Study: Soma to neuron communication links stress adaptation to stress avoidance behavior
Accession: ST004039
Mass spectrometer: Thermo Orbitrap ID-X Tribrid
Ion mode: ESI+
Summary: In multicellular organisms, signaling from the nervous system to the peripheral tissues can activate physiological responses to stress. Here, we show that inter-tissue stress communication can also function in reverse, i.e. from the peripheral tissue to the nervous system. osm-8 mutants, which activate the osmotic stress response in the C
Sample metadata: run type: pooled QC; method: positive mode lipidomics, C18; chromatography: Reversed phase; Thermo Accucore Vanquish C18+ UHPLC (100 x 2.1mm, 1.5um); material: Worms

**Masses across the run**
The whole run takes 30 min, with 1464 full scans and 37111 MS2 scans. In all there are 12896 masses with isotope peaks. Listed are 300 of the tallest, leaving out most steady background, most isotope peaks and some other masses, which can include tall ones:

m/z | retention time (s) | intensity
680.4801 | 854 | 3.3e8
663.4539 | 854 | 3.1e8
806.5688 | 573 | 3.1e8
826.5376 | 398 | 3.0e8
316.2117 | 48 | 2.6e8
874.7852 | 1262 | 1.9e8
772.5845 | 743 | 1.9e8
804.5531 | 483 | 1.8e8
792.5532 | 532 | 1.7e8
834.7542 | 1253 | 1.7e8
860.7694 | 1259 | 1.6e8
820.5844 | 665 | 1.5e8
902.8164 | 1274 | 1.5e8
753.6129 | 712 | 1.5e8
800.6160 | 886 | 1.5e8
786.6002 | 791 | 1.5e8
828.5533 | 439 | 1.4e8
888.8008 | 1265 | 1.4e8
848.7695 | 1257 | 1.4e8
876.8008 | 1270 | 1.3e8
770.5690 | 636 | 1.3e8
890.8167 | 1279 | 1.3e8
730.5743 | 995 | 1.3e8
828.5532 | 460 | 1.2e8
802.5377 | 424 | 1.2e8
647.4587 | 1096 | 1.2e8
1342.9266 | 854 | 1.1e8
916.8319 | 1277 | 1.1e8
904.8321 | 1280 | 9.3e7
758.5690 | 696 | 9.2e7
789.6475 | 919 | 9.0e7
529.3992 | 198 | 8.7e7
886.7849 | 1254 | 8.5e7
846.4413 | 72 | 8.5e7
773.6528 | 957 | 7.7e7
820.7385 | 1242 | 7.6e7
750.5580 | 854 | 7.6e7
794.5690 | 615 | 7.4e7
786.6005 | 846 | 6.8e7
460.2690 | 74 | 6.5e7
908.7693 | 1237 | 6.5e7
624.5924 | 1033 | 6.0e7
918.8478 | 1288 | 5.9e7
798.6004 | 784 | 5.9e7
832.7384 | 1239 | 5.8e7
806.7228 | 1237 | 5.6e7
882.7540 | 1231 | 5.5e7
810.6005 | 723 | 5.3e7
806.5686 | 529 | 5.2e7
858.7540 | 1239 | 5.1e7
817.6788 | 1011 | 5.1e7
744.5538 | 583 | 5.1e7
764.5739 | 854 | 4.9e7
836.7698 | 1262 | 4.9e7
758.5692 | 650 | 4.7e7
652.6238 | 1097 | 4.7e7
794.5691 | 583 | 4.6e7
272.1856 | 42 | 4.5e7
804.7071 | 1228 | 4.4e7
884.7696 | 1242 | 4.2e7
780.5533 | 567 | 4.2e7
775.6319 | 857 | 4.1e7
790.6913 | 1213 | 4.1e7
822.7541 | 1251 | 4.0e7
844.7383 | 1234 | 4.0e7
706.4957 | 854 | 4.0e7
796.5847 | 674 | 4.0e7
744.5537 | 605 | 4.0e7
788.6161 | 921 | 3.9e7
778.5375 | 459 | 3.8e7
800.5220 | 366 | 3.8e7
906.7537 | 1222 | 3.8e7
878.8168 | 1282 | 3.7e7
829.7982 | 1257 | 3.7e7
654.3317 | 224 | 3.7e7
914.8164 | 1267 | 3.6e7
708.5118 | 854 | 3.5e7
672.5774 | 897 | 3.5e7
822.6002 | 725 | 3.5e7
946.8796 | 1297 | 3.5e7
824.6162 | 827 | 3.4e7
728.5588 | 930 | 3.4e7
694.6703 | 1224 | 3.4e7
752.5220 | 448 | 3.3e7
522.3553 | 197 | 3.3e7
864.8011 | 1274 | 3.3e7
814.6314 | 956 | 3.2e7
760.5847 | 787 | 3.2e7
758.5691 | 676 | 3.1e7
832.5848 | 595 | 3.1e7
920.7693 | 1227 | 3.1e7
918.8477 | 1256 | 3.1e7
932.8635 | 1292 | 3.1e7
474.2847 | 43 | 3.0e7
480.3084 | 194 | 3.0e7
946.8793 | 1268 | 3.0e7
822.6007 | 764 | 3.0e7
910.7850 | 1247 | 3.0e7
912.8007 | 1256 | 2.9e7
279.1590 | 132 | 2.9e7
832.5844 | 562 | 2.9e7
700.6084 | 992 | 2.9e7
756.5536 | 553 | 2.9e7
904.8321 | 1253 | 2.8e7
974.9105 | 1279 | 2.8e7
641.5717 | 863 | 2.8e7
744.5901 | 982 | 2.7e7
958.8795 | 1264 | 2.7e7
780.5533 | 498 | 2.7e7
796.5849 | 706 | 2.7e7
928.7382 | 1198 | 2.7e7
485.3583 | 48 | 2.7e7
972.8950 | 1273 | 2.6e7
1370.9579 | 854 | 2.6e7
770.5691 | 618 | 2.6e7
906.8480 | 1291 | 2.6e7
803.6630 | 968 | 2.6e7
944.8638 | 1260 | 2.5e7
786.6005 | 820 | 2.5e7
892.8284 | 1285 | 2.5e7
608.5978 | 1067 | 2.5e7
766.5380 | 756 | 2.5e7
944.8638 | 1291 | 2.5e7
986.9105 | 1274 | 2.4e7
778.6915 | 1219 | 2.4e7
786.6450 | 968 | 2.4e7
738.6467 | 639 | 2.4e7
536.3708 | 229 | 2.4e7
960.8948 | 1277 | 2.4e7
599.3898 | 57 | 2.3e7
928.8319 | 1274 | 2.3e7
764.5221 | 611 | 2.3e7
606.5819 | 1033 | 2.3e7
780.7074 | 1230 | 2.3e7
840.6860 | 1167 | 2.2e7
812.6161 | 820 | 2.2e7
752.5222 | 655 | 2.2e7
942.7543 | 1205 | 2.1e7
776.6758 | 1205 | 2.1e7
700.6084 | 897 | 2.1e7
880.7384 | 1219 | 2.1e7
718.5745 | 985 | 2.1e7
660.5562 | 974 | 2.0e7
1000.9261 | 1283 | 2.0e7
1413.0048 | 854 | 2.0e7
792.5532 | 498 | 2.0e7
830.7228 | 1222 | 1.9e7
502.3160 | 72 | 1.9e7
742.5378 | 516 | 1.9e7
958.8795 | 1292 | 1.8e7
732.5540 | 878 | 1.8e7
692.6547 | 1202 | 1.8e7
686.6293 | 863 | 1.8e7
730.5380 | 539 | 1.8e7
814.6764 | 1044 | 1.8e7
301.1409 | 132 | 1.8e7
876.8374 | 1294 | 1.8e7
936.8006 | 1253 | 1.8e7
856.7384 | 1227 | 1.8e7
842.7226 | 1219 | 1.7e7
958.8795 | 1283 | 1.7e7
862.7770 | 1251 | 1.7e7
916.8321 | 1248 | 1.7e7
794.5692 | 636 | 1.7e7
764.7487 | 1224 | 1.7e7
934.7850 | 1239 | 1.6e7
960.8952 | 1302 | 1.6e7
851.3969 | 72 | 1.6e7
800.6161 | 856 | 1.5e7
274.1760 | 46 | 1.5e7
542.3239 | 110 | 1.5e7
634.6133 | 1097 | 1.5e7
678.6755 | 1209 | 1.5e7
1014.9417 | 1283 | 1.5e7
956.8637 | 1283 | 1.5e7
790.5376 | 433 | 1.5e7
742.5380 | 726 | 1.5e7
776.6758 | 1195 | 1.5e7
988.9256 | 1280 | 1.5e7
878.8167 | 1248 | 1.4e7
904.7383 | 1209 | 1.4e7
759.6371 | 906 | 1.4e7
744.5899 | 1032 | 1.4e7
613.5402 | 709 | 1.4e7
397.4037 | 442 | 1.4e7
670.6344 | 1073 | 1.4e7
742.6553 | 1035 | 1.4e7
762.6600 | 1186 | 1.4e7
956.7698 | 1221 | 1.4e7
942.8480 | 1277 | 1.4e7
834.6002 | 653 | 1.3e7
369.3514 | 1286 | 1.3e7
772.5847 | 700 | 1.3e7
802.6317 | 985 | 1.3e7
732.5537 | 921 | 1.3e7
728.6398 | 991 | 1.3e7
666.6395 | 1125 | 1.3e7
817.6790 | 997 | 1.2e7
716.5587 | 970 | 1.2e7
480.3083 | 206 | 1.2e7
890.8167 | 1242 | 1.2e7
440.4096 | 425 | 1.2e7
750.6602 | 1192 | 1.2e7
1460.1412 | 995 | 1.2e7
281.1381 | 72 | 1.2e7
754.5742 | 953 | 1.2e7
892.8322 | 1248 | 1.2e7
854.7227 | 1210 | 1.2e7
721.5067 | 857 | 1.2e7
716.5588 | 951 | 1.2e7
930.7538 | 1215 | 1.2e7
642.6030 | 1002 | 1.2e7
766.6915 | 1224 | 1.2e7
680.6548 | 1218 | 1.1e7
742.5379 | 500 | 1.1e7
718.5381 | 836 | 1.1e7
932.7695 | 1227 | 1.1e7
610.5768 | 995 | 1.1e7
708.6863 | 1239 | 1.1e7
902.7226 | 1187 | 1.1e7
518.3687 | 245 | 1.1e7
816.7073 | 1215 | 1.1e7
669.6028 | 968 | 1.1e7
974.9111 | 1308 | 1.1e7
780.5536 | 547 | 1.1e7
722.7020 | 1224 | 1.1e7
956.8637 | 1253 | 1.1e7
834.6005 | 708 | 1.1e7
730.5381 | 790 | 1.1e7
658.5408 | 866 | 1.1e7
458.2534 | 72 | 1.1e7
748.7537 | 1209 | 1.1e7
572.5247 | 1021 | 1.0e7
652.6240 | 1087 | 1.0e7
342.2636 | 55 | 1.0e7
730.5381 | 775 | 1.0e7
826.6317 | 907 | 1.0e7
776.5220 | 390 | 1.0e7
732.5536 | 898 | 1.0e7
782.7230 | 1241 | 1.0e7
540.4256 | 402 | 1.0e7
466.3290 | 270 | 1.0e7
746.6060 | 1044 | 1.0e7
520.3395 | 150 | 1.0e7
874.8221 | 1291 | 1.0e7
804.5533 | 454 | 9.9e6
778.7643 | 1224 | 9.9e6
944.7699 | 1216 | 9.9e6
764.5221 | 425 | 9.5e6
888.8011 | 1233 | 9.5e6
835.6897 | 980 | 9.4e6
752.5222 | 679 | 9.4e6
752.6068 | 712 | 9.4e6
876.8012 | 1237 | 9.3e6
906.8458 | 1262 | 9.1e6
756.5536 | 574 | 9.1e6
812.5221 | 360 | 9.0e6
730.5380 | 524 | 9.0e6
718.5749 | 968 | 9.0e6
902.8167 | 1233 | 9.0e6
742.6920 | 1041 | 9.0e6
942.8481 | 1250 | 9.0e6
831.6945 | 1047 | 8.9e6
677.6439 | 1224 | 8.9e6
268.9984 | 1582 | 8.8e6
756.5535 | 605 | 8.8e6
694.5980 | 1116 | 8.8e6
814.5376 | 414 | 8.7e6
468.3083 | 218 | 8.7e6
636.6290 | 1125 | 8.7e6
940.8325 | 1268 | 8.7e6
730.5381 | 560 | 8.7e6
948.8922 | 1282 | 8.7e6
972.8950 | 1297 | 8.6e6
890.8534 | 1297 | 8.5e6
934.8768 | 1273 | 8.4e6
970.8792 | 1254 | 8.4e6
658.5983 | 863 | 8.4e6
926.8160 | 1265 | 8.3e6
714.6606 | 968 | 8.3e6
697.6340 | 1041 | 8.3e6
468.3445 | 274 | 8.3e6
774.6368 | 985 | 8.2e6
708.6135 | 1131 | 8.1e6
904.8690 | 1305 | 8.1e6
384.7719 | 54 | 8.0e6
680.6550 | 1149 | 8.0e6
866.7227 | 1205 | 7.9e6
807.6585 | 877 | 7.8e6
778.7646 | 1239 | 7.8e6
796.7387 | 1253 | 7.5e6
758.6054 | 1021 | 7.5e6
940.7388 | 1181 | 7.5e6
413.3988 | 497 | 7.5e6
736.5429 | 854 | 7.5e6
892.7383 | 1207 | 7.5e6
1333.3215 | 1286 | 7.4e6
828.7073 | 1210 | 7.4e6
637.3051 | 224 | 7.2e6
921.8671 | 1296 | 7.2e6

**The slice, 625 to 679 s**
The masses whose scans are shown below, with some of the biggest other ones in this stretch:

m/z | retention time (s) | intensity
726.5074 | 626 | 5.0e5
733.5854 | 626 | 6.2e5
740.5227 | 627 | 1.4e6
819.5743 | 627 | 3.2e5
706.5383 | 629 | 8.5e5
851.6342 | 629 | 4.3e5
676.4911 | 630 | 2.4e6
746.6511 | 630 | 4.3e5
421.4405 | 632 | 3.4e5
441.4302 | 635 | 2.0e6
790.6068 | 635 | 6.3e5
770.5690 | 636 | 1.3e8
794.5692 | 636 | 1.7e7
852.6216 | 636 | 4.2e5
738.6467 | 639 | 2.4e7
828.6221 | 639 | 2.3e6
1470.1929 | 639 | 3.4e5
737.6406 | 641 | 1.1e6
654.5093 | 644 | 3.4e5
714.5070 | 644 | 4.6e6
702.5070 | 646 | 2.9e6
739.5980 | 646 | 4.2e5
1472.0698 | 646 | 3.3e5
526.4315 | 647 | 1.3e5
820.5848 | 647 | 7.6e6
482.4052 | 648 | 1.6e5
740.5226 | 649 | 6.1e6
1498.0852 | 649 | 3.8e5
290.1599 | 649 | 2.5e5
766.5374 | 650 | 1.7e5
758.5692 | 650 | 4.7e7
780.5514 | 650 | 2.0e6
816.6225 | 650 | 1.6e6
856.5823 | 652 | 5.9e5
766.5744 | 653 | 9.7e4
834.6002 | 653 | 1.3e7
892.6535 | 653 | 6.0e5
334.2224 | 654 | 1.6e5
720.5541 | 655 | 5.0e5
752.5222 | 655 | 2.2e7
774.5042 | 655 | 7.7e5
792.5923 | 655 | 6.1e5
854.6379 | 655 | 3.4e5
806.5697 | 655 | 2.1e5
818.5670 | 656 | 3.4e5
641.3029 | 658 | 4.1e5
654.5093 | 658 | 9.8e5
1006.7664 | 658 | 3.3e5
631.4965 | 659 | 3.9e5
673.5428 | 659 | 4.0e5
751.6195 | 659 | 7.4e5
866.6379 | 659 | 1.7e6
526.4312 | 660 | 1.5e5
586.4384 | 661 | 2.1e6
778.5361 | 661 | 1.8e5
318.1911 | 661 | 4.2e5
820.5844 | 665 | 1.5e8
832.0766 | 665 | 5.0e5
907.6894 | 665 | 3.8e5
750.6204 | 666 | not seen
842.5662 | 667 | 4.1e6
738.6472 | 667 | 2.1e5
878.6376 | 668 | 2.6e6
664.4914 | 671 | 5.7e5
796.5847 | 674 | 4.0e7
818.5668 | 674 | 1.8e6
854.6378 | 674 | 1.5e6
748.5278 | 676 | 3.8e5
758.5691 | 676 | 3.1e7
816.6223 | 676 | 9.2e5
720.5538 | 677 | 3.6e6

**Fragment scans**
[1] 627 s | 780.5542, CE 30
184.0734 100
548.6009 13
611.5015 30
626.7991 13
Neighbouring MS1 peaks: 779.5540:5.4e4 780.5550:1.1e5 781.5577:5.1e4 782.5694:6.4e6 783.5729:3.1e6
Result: Ion C44H79NO8P+, likely [M+H]+ of C44H78NO8P; structure open. Confidence 0.72. Likely class: Glycerophospholipids.
Annotated peaks:
184.0734: C5H15NO4P+

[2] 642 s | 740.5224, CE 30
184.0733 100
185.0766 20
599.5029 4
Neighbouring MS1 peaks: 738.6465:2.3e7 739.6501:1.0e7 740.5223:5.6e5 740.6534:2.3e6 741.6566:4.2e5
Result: Ion C41H75NO8P+, likely [M+H]+ of C41H74NO8P; structure open. Confidence 0.94. Likely class: Glycerophospholipids.
Annotated peaks:
599.5029: C39H67O4+
184.0733: C5H15NO4P+

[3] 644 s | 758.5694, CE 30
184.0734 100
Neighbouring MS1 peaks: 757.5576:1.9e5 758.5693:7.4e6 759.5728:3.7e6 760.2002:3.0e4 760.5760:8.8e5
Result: [M+H]+ of PC 34:2, C42H80NO8P. Confidence 0.99.
Annotated peaks:
184.0734: C5H15NO4P+

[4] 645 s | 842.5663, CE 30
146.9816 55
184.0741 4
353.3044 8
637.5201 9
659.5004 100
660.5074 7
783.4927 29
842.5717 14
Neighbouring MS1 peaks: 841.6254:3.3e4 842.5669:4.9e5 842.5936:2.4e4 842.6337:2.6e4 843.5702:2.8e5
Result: Ion C47H82NNaO8P+, likely [M+Na]+ of C47H82NO8P; structure open. Confidence 0.97. Likely class: Glycerophospholipids.
Annotated peaks:
842.5717: C47H82NNaO8P+ precursor
783.4927: C44H73NaO8P+ loss of C3H9N
660.5074: C38H72NNaO4P+
353.3044: C22H41O3+
146.9816: C2H5NaO4P+

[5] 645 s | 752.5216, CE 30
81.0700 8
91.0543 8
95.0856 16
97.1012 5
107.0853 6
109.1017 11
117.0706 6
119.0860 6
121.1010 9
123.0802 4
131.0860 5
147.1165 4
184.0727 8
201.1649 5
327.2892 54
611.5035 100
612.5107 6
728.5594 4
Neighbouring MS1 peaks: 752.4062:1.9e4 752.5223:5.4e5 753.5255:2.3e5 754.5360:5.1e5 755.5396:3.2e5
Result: Ion formula C42H75NO8P+; adduct and structure open. Confidence 1.00. Likely class: Glycerophospholipids.
Annotated peaks:
612.5107: C36H71NO4P+
611.5035: C40H67O4+
327.2892: C20H39O3+
184.0727: C5H15NO4P+
147.1165: C11H15+
131.0860: C10H11+
123.0802: C8H11O+
121.1010: C9H13+
119.0860: C9H11+
117.0706: C9H9+
109.1017: C8H13+
107.0853: C8H11+
97.1012: C7H13+
95.0856: C7H11+
91.0543: C7H7+
81.0700: C6H9+

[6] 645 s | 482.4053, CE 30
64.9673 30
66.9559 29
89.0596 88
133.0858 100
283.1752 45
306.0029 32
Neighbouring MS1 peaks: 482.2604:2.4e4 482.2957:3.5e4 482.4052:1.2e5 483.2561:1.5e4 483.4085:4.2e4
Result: Ion C25H56NO7+, likely [M+NH4]+ of C25H52O7; structure open. Confidence 0.95. Likely class: Organooxygen compounds.
Annotated peaks:
283.1752: C12H27O7+

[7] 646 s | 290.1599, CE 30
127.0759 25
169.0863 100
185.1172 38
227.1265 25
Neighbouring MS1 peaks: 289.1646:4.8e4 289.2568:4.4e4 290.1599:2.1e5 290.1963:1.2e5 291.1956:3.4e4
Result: Ion C13H24NO6+, likely [M+NH4]+ of C13H20O6; structure open. Confidence 0.93.
Annotated peaks:
227.1265: C12H19O4+ loss of CH5NO2
185.1172: C10H17O3+
169.0863: C9H13O3+
127.0759: C7H11O2+

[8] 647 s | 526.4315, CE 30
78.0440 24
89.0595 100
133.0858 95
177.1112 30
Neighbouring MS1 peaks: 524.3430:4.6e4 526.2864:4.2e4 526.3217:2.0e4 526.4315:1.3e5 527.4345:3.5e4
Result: Ion C27H60NO8+, likely [M+NH4]+ of C27H56O8; structure open. Confidence 0.95. Likely class: Organooxygen compounds.
Possible structures for C27H56O8 [M+NH4]+ (probability):
CCCCCCCCCCCCCOCCOCCOCCOCCOCCOCCOCCO, p=0.19
CCCCCCCCCCCC(C)OCCOCCOCCOCCOCCOCCOCCO (in silico), p=0.10
none of these, p=0.71

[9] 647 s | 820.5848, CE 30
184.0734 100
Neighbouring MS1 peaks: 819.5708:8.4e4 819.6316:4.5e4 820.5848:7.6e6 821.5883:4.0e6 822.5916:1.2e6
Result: Ion C47H83NO8P+, likely [M+H]+ of C47H82NO8P; structure open. Confidence 0.96. Likely class: Glycerophospholipids.
Annotated peaks:
184.0734: C5H15NO4P+

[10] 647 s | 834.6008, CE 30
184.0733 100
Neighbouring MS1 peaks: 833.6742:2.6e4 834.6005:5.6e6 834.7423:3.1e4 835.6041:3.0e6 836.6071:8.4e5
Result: Ion C48H85NO8P+, likely [M+H]+ of C48H84NO8P; structure open. Confidence 0.99. Likely class: Glycerophospholipids.
Annotated peaks:
184.0733: C5H15NO4P+

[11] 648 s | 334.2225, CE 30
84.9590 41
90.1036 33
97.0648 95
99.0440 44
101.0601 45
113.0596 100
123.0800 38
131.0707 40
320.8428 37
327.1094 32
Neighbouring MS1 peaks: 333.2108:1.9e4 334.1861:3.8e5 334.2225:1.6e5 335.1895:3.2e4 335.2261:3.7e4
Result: Ion formula C16H32NO6+; adduct and structure open. Confidence 0.95.
Annotated peaks:
131.0707: C6H11O3+
123.0800: C8H11O+
113.0596: C6H9O2+
101.0601: C5H9O2+
99.0440: C5H7O2+
97.0648: C6H9O+

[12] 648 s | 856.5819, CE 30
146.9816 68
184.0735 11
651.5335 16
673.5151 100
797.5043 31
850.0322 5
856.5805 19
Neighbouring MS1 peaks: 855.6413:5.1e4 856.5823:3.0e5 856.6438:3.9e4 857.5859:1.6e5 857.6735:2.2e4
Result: Elutes with scan 10, and together they fit one molecule, C48H84NO8P, as [M+H]+ there and [M+Na]+ here. The ion is then C48H84NNaO8P+.
Annotated peaks:
856.5805: C48H84NNaO8P+ precursor
651.5335: C43H71O4+
146.9816: C2H5NaO4P+

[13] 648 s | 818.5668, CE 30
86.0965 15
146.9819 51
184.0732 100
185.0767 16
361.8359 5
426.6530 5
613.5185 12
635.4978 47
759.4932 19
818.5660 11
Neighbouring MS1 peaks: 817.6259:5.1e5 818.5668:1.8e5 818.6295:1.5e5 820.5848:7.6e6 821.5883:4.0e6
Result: Ion formula C45H82NNaO8P+; adduct and structure open. Confidence 0.94. Likely class: Glycerophospholipids.
Annotated peaks:
818.5660: C45H82NNaO8P+ precursor
759.4932: C42H73NaO8P+ loss of C3H9N
613.5185: C40H69O4+
146.9819: C2H5NaO4P+
86.0965: C5H12N+

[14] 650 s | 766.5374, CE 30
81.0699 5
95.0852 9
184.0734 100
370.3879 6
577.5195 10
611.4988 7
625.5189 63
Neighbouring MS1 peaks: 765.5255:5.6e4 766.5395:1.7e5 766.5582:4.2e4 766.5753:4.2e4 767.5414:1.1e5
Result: Ion formula C43H77NO8P+; adduct and structure open. Confidence 1.00. Likely class: Glycerophospholipids.
Annotated peaks:
625.5189: C41H69O4+
611.4988: C33H72O7P+
577.5195: C37H69O4+
184.0734: C5H15NO4P+
95.0852: C7H11+
81.0699: C6H9+

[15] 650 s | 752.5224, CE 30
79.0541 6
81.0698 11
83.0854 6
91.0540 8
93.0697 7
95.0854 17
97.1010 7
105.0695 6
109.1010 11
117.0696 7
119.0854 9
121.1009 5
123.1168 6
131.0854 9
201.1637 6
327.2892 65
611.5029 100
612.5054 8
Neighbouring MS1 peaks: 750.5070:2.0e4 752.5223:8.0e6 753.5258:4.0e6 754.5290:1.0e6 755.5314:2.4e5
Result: Level 3: PE 37:5 | C42H74NO8P | [M+H]+.
Annotated peaks:
611.5029: C40H67O4+
327.2892: C20H39O3+
201.1637: C15H21+
131.0854: C10H11+
123.1168: C9H15+
121.1009: C9H13+
119.0854: C9H11+
117.0696: C9H9+
109.1010: C8H13+
105.0695: C8H9+
97.1010: C7H13+
95.0854: C7H11+
93.0697: C7H9+
91.0540: C7H7+
83.0854: C6H11+
81.0698: C6H9+
79.0541: C6H7+

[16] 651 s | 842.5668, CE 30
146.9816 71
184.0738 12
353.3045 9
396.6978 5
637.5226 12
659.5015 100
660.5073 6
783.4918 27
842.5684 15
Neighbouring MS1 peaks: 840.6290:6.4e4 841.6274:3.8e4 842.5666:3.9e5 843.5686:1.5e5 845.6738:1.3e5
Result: Ion C47H82NNaO8P+, likely [M+Na]+ of C47H82NO8P; structure open. Confidence 0.97. Likely class: Glycerophospholipids.
Annotated peaks:
842.5684: C47H82NNaO8P+ precursor
783.4918: C44H73NaO8P+ loss of C3H9N
353.3045: C22H41O3+
146.9816: C2H5NaO4P+

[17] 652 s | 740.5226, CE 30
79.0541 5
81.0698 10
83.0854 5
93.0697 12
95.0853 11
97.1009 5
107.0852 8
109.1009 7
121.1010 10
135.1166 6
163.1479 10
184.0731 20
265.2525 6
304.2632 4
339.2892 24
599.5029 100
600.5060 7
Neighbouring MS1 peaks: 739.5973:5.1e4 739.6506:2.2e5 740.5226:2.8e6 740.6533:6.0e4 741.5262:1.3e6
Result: Ion formula C41H75NO8P+; adduct and structure open. Confidence 1.00. Likely class: Glycerophospholipids.
Annotated peaks:
599.5029: C39H67O4+
339.2892: C21H39O3+
304.2632: C20H34NO+
265.2525: C18H33O+
184.0731: C5H15NO4P+
163.1479: C12H19+
135.1166: C10H15+
121.1010: C9H13+
109.1009: C8H13+
107.0852: C8H11+
97.1009: C7H13+
95.0853: C7H11+
93.0697: C7H9+
83.0854: C6H11+
81.0698: C6H9+
79.0541: C6H7+

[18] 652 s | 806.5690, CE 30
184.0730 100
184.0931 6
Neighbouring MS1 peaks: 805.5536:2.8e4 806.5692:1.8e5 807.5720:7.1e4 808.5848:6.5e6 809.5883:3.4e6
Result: Lipid: PC 38:6 (C46H80NO8P, [M+H]+). Only the total of carbons and double bonds is known.
Annotated peaks:
184.0730: C5H15NO4P+

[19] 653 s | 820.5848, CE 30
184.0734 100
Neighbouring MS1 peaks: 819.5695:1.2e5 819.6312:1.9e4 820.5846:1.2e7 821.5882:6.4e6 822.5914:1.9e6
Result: Elutes with scan 4, and together they fit one molecule, C47H82NO8P, as [M+Na]+ there and [M+H]+ here. The ion is then C47H83NO8P+.
Annotated peaks:
184.0734: C5H15NO4P+

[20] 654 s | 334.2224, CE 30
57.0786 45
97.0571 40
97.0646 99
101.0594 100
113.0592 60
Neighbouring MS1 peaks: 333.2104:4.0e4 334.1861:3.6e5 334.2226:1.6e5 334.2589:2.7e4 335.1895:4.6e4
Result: Ion formula C16H32NO6+; adduct and structure open. Confidence 0.90.
Annotated peaks:
113.0592: C6H9O2+
101.0594: C5H9O2+
97.0646: C6H9O+

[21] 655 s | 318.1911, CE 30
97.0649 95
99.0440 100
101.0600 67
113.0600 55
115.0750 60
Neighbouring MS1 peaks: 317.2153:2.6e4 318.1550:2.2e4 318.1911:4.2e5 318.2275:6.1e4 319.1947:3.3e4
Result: Ion formula probably C15H28NO6+. Confidence 0.87.
Annotated peaks:
115.0750: C6H11O2+
113.0600: C6H9O2+
101.0600: C5H9O2+
99.0440: C5H7O2+
97.0649: C6H9O+

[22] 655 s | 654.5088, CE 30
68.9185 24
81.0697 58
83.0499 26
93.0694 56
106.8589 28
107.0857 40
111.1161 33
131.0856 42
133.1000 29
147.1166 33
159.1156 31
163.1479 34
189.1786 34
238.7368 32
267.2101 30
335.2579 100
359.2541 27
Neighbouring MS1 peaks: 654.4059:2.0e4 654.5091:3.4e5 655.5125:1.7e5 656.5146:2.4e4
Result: Ion C41H68NO5+, likely [M+NH4]+ of C41H64O5; structure open. Confidence 1.00.
Annotated peaks:
335.2579: C21H35O3+
267.2101: C20H27+
163.1479: C12H19+
159.1156: C12H15+
147.1166: C11H15+
133.1000: C10H13+
131.0856: C10H11+
111.1161: C8H15+
107.0857: C8H11+
93.0694: C7H9+
83.0499: C5H7O+
81.0697: C6H9+

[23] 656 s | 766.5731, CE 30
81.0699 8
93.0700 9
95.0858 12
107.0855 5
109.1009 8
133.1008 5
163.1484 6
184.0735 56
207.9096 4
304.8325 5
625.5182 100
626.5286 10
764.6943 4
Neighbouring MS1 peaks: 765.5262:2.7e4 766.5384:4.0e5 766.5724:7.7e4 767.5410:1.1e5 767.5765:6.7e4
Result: Ion formula C44H81NO7P+; adduct and structure open. Confidence 0.90. Likely class: Glycerophospholipids.
Annotated peaks:
625.5182: C41H69O4+
184.0735: C5H15NO4P+
163.1484: C12H19+
133.1008: C10H13+
109.1009: C8H13+
107.0855: C8H11+
95.0858: C7H11+
93.0700: C7H9+
81.0699: C6H9+

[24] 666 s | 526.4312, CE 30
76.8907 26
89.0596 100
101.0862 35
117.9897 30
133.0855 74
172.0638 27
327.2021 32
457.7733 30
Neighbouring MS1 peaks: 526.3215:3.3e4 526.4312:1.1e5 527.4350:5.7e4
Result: Ion C27H60NO8+, likely [M+NH4]+ of C27H56O8; structure open. Confidence 0.93. Likely class: Organooxygen compounds.

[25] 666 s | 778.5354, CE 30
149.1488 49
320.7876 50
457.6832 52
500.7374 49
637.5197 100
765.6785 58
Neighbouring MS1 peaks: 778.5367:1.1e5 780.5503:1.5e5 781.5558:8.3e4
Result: Lipid: PE 39:6 (C44H76NO8P, [M+H]+).
Annotated peaks:
637.5197: C42H69O4+

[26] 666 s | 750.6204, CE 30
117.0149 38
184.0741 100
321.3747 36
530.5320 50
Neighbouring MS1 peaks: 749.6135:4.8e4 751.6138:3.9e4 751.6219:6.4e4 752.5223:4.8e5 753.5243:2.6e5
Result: Ion formula probably C41H86N2O7P+. What was isolated is the M+1 isotope of that ion.

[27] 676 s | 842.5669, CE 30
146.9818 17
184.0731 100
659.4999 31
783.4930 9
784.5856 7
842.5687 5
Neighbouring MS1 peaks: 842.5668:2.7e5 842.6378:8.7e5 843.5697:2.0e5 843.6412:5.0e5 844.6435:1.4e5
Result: Ion formula probably C47H82NNaO8P+. Confidence 0.82. Likely class: Glycerophospholipids. The spectrum may be mixed.
Annotated peaks:
842.5687: C47H82NNaO8P+ precursor
783.4930: C44H73NaO8P+ loss of C3H9N
146.9818: C2H5NaO4P+

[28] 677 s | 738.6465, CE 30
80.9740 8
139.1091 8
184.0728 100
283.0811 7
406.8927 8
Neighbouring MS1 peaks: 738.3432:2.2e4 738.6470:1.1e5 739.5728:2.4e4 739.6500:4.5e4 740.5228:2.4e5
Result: Candidate ion formulas, none certain: C45H85N3NaO3+, score 0.17.

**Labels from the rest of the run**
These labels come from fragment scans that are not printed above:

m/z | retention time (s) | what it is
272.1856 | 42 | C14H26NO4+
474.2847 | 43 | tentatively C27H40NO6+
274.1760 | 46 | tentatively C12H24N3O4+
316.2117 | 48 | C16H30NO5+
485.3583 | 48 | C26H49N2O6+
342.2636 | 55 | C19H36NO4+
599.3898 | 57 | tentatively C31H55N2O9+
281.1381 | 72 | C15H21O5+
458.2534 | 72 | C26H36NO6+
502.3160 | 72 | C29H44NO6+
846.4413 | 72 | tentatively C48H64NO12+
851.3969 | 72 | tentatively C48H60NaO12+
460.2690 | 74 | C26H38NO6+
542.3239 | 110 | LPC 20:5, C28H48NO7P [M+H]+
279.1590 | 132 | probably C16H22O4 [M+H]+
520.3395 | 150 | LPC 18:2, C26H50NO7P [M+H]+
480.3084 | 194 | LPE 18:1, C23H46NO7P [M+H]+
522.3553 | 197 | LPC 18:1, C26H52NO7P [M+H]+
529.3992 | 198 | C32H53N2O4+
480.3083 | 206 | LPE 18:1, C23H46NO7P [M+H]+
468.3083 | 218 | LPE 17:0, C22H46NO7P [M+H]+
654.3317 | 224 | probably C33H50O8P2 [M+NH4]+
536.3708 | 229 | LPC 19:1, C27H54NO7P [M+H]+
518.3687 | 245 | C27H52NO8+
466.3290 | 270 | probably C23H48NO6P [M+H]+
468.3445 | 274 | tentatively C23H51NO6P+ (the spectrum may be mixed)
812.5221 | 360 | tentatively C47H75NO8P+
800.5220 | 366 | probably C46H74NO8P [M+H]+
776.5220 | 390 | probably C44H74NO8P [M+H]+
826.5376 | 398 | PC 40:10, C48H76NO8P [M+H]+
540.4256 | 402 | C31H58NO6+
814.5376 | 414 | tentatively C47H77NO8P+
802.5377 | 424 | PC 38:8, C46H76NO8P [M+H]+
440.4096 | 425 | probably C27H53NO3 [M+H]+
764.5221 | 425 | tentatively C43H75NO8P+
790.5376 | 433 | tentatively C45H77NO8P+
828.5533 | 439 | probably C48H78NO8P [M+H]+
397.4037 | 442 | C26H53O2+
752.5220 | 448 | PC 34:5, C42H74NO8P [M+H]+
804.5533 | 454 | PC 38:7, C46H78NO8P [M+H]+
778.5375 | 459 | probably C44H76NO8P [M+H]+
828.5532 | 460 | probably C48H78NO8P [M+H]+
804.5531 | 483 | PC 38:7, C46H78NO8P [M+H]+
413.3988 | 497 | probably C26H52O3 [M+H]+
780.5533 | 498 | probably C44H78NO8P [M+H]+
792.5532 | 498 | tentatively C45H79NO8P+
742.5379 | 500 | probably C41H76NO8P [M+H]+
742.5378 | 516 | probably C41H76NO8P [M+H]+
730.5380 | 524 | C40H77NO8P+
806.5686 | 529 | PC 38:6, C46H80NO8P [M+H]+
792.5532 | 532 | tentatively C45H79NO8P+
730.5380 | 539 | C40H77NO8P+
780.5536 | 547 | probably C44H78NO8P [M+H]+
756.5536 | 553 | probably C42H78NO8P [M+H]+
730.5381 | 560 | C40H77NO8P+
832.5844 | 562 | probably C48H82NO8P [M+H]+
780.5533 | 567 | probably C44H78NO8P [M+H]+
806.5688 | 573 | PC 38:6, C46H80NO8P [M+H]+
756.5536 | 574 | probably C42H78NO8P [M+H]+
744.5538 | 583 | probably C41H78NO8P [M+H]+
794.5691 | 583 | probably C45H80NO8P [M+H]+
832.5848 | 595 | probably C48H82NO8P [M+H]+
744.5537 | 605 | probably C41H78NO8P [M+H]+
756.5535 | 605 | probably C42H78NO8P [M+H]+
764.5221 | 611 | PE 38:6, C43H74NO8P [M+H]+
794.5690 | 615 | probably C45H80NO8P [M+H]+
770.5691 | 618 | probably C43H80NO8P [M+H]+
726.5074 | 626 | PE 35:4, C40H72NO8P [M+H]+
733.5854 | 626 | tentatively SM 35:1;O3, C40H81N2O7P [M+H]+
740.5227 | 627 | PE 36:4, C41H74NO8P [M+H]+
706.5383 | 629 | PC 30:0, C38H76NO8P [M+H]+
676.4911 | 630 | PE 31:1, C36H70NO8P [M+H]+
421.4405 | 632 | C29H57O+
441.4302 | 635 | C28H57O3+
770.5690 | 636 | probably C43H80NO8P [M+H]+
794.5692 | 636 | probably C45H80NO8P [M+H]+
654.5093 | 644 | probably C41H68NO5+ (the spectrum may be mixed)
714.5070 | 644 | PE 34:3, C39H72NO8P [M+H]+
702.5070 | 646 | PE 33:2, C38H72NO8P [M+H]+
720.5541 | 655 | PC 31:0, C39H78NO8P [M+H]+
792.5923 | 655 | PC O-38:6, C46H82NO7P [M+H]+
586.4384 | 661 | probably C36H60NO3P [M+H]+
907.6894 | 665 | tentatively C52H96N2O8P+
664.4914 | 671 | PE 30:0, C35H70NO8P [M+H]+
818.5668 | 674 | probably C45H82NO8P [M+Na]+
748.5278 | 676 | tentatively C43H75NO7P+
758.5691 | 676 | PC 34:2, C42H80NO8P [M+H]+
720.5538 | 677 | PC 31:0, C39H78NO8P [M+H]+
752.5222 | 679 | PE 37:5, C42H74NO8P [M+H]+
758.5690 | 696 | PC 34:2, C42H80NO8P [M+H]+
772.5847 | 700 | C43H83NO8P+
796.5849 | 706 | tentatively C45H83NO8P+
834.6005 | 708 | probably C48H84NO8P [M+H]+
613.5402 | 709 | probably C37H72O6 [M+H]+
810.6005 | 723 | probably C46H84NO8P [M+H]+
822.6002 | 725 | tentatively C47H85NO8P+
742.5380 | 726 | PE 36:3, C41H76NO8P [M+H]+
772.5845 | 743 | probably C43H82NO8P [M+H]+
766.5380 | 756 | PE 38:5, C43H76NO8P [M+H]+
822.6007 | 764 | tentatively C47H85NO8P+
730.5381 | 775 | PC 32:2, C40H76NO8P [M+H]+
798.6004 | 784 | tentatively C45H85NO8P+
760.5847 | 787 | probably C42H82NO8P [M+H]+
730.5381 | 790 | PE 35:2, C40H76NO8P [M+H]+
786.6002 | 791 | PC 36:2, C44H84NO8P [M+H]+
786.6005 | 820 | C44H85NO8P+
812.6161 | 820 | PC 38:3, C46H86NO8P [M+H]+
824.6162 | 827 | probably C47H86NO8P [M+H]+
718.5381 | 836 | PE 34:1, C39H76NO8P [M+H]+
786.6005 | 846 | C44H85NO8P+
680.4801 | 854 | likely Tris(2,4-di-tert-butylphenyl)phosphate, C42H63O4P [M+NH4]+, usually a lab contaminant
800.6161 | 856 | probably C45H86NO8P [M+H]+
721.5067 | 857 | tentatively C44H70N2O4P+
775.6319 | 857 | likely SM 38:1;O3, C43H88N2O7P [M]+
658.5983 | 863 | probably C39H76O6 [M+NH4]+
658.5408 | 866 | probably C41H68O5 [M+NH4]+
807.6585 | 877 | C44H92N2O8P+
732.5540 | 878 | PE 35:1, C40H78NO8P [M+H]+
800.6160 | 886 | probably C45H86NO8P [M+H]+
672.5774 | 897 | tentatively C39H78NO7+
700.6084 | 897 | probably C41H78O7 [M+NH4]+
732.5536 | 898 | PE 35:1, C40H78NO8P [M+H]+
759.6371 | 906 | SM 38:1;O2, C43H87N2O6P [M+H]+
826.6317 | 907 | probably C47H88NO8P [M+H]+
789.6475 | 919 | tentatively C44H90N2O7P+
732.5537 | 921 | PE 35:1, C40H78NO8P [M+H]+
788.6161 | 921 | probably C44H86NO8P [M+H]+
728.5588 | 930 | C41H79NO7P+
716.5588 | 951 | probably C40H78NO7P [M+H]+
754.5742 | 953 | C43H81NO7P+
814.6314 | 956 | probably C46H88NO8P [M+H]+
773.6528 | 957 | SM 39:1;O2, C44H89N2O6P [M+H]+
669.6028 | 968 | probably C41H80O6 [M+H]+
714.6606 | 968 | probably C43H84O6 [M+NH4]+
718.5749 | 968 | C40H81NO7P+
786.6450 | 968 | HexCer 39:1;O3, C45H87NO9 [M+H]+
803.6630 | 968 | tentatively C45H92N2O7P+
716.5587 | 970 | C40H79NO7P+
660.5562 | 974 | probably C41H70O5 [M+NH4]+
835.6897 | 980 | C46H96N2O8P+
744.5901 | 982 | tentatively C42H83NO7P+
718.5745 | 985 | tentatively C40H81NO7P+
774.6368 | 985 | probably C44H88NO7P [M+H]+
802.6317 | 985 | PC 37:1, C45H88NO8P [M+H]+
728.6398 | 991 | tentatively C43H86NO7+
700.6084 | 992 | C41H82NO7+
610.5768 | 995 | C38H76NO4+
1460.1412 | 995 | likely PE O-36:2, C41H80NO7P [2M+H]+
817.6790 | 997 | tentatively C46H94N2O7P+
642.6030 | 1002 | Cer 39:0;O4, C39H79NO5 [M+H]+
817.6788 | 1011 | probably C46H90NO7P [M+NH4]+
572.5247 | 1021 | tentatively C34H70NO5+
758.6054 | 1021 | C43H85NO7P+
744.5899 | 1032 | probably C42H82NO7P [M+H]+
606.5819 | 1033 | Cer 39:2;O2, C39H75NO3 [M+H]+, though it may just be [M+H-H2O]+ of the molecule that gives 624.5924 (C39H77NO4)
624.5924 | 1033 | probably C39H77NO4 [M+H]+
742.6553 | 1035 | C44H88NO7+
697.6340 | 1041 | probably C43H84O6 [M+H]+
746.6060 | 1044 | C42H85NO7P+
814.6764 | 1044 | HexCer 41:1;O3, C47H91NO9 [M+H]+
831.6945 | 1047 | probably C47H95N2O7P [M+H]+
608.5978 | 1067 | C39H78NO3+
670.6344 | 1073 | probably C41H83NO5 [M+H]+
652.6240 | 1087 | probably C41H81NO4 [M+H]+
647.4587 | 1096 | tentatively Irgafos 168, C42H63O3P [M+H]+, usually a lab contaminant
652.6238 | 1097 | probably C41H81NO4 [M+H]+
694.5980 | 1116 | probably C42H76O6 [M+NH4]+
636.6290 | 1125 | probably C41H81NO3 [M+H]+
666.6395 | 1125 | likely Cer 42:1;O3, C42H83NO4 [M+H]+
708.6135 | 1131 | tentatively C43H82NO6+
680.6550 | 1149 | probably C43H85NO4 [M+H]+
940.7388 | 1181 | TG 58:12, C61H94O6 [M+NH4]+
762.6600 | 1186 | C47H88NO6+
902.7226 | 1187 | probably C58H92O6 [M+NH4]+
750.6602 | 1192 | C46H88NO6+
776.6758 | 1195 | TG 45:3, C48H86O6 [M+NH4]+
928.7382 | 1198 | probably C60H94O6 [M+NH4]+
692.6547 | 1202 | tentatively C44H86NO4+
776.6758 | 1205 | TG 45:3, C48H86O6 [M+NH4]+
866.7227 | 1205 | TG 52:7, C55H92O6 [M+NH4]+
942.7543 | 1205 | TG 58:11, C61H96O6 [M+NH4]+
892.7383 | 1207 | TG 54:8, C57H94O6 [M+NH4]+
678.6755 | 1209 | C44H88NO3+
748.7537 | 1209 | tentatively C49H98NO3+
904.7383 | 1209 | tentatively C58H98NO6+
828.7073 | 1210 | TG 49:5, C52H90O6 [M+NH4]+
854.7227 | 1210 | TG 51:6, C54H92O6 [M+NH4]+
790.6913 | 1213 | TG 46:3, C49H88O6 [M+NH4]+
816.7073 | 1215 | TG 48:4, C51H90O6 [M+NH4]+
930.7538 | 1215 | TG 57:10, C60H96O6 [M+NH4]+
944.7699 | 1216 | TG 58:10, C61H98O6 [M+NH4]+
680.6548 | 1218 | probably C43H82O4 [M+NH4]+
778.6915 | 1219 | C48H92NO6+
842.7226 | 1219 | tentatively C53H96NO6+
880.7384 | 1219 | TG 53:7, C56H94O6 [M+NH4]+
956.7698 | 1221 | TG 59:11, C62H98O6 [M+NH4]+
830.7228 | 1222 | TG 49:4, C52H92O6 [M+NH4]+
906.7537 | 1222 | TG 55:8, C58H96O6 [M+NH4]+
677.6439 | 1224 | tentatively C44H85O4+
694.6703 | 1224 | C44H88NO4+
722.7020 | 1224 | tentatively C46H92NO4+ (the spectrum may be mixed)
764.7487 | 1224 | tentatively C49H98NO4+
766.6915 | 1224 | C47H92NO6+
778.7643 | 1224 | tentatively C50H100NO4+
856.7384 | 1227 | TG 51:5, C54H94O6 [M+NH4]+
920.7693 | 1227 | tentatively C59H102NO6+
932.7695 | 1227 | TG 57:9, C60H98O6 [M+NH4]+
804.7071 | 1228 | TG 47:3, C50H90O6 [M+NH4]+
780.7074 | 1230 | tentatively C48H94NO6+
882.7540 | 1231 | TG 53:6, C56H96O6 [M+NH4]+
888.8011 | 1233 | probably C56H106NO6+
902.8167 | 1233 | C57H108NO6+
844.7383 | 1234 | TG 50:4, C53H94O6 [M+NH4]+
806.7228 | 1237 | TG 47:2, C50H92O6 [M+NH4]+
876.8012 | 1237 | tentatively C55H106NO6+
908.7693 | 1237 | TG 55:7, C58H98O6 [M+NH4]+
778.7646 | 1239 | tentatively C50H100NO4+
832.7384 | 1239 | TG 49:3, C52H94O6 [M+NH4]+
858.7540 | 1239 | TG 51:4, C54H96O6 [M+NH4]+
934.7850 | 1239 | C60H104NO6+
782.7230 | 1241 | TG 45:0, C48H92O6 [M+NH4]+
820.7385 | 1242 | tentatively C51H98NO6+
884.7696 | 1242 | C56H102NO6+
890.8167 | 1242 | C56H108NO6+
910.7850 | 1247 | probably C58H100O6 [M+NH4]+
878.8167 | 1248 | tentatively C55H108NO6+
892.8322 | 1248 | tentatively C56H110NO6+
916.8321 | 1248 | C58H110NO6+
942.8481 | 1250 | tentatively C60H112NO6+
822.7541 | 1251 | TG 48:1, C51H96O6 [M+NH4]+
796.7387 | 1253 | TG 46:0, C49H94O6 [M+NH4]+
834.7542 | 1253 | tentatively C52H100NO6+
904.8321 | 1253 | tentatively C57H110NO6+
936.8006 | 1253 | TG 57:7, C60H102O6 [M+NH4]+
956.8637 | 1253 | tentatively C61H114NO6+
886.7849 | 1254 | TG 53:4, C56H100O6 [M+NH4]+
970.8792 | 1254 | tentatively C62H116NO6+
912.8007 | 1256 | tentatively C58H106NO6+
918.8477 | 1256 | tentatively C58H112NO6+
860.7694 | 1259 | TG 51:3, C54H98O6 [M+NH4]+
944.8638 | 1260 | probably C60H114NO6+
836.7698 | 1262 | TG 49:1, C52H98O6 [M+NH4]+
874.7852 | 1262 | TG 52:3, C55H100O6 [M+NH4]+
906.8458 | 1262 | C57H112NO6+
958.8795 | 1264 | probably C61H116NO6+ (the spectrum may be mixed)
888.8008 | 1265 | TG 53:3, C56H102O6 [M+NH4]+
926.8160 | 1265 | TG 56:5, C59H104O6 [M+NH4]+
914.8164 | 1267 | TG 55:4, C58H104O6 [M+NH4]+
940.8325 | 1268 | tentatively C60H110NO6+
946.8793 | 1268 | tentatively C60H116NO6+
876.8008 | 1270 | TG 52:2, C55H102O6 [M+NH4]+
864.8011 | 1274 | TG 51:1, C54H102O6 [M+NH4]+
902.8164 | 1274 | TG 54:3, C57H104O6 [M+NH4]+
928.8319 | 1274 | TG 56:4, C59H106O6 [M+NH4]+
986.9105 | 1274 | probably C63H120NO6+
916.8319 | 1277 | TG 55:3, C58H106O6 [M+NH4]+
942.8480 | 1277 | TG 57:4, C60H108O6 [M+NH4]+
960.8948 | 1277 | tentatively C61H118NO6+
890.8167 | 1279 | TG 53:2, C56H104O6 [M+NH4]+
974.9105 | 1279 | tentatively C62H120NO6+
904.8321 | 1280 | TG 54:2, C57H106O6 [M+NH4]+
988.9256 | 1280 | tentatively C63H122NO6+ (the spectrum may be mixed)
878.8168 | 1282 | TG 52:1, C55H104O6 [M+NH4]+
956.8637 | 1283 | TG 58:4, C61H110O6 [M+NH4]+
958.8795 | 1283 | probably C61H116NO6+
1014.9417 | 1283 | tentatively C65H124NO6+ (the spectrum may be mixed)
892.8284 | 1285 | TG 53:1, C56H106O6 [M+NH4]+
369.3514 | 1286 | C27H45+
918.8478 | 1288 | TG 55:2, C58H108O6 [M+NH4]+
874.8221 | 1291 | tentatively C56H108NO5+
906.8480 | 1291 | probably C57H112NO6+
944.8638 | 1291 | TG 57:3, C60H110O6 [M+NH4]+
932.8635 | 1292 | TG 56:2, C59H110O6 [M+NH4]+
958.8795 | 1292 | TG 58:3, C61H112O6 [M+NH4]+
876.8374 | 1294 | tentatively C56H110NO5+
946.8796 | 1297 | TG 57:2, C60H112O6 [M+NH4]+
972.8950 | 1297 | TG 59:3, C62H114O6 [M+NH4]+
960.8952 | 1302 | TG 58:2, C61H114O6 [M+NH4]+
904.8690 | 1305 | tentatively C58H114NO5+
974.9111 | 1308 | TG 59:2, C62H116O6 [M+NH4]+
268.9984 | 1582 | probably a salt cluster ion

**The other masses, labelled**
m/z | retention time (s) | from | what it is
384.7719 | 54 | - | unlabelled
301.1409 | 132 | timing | probably [M+Na]+ of the molecule that gives 279.1590 (C16H22O4)
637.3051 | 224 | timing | probably [M+H]+ of the molecule that gives 654.3317 (C33H50O8P2)
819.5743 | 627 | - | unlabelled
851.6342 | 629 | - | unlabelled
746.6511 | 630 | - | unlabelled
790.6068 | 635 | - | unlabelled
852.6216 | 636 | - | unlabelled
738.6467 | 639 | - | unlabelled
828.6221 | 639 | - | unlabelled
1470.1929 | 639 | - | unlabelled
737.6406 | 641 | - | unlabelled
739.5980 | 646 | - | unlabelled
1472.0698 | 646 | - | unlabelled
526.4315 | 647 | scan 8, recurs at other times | probably C27H56O8 [M+NH4]+ (perhaps background, or a peak's tail)
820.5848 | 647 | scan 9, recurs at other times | probably C47H82NO8P [M+H]+ (perhaps background, or a peak's tail)
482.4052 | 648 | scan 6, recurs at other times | probably C25H52O7 [M+NH4]+ (perhaps background, or a peak's tail)
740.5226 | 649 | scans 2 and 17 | probably C41H74NO8P [M+H]+
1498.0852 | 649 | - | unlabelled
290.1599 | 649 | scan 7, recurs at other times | probably C13H20O6 [M+NH4]+ (perhaps background, or a peak's tail)
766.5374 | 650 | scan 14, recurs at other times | C43H77NO8P+ (perhaps background, or a peak's tail)
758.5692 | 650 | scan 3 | PC 34:2, C42H80NO8P [M+H]+
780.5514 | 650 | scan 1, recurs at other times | probably C44H78NO8P [M+H]+ (perhaps background, or a peak's tail)
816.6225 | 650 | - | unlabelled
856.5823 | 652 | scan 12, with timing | probably [M+Na]+ of the molecule that gives 834.6002 (C48H84NO8P)
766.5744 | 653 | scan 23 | C44H81NO7P+
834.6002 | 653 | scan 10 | probably C48H84NO8P [M+H]+
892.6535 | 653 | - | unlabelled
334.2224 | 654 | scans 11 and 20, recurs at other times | C16H32NO6+ (perhaps background, or a peak's tail)
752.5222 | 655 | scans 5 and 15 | PE 37:5, C42H74NO8P [M+H]+
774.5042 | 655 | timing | probably [M+Na]+ of the molecule that gives 752.5222 (PE 37:5)
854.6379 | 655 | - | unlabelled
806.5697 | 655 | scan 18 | PC 38:6, C46H80NO8P [M+H]+
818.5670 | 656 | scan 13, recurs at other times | C45H82NNaO8P+ (perhaps background, or a peak's tail)
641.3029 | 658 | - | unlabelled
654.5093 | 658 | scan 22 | probably C41H64O5 [M+NH4]+
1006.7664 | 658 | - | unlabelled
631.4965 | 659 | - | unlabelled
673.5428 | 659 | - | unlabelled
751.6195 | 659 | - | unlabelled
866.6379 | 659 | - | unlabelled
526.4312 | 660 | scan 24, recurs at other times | probably C27H56O8 [M+NH4]+ (perhaps background, or a peak's tail)
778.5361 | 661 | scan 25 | PE 39:6, C44H76NO8P [M+H]+
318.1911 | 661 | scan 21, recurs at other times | tentatively C15H28NO6+ (perhaps background, or a peak's tail)
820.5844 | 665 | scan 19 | probably C47H82NO8P [M+H]+
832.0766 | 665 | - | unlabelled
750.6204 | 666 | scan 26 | perhaps an isotope peak of C41H86N2O7P+ (not in the survey scan, so doubtful)
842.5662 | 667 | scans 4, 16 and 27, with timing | probably [M+Na]+ of the molecule that gives 820.5844 (C47H82NO8P)
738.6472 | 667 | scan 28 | unlabelled
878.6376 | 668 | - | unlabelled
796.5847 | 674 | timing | probably [M+H]+ of the molecule that gives 818.5668 (C45H82NO8P)
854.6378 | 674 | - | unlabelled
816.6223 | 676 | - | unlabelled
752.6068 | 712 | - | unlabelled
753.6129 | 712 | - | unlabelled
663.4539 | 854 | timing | probably [M+H]+ of the molecule that gives 680.4801 (likely Tris(2,4-di-tert-butylphenyl)phosphate), usually a lab contaminant
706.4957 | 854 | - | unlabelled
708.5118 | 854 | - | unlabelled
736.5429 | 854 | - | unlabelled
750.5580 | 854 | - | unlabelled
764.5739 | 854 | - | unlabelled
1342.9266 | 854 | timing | probably [2M+NH4]+ of the molecule that gives 680.4801 (likely Tris(2,4-di-tert-butylphenyl)phosphate), usually a lab contaminant
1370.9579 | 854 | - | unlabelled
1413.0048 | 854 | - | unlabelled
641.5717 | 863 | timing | probably [M+H]+ of the molecule that gives 658.5983 (C39H76O6)
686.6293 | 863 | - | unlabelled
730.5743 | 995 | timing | probably [M+H]+ of the molecule that gives 1460.1412 (likely PE O-36:2)
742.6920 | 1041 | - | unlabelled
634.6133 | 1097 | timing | probably [M+H-H2O]+ of the molecule that gives 652.6238 (C41H81NO4)
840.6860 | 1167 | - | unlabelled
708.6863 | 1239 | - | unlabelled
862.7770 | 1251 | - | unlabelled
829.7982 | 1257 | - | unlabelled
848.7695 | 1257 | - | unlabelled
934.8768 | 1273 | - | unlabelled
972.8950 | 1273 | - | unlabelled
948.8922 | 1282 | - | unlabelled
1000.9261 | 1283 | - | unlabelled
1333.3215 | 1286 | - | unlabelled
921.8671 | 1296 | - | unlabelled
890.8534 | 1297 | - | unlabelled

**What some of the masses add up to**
- At 132 s, 2 masses probably come from one molecule, C16H22O4: 279.1590 [M+H]+ and 301.1409 [M+Na]+.
- At 224 s, 2 masses probably come from one molecule, C33H50O8P2: 654.3317 [M+NH4]+ and 637.3051 [M+H]+.
- At 653 s, 2 masses probably come from one molecule, C48H84NO8P: 834.6002 [M+H]+ and 856.5823 [M+Na]+.
- At 655 s, 2 masses probably come from one molecule, PE 37:5 (C42H74NO8P): 752.5222 [M+H]+ and 774.5042 [M+Na]+.
- At 665 s, 2 masses probably come from one molecule, C47H82NO8P: 820.5844 [M+H]+ and 842.5662 [M+Na]+.
- At 674 s, 2 masses probably come from one molecule, C45H82NO8P: 818.5668 [M+Na]+ and 796.5847 [M+H]+.
- At 854 s, 3 masses probably come from one molecule, likely Tris(2,4-di-tert-butylphenyl)phosphate (C42H63O4P), usually a lab contaminant: 680.4801 [M+NH4]+, 663.4539 [M+H]+ and 1342.9266 [2M+NH4]+.
- At 863 s, 2 masses probably come from one molecule, C39H76O6: 658.5983 [M+NH4]+ and 641.5717 [M+H]+.
- At 995 s, 2 masses probably come from one molecule, likely PE O-36:2 (C41H80NO7P): 1460.1412 [2M+H]+ and 730.5743 [M+H]+.
- At 1097 s, 2 masses probably come from one molecule, C41H81NO4: 652.6238 [M+H]+ and 634.6133 [M+H-H2O]+.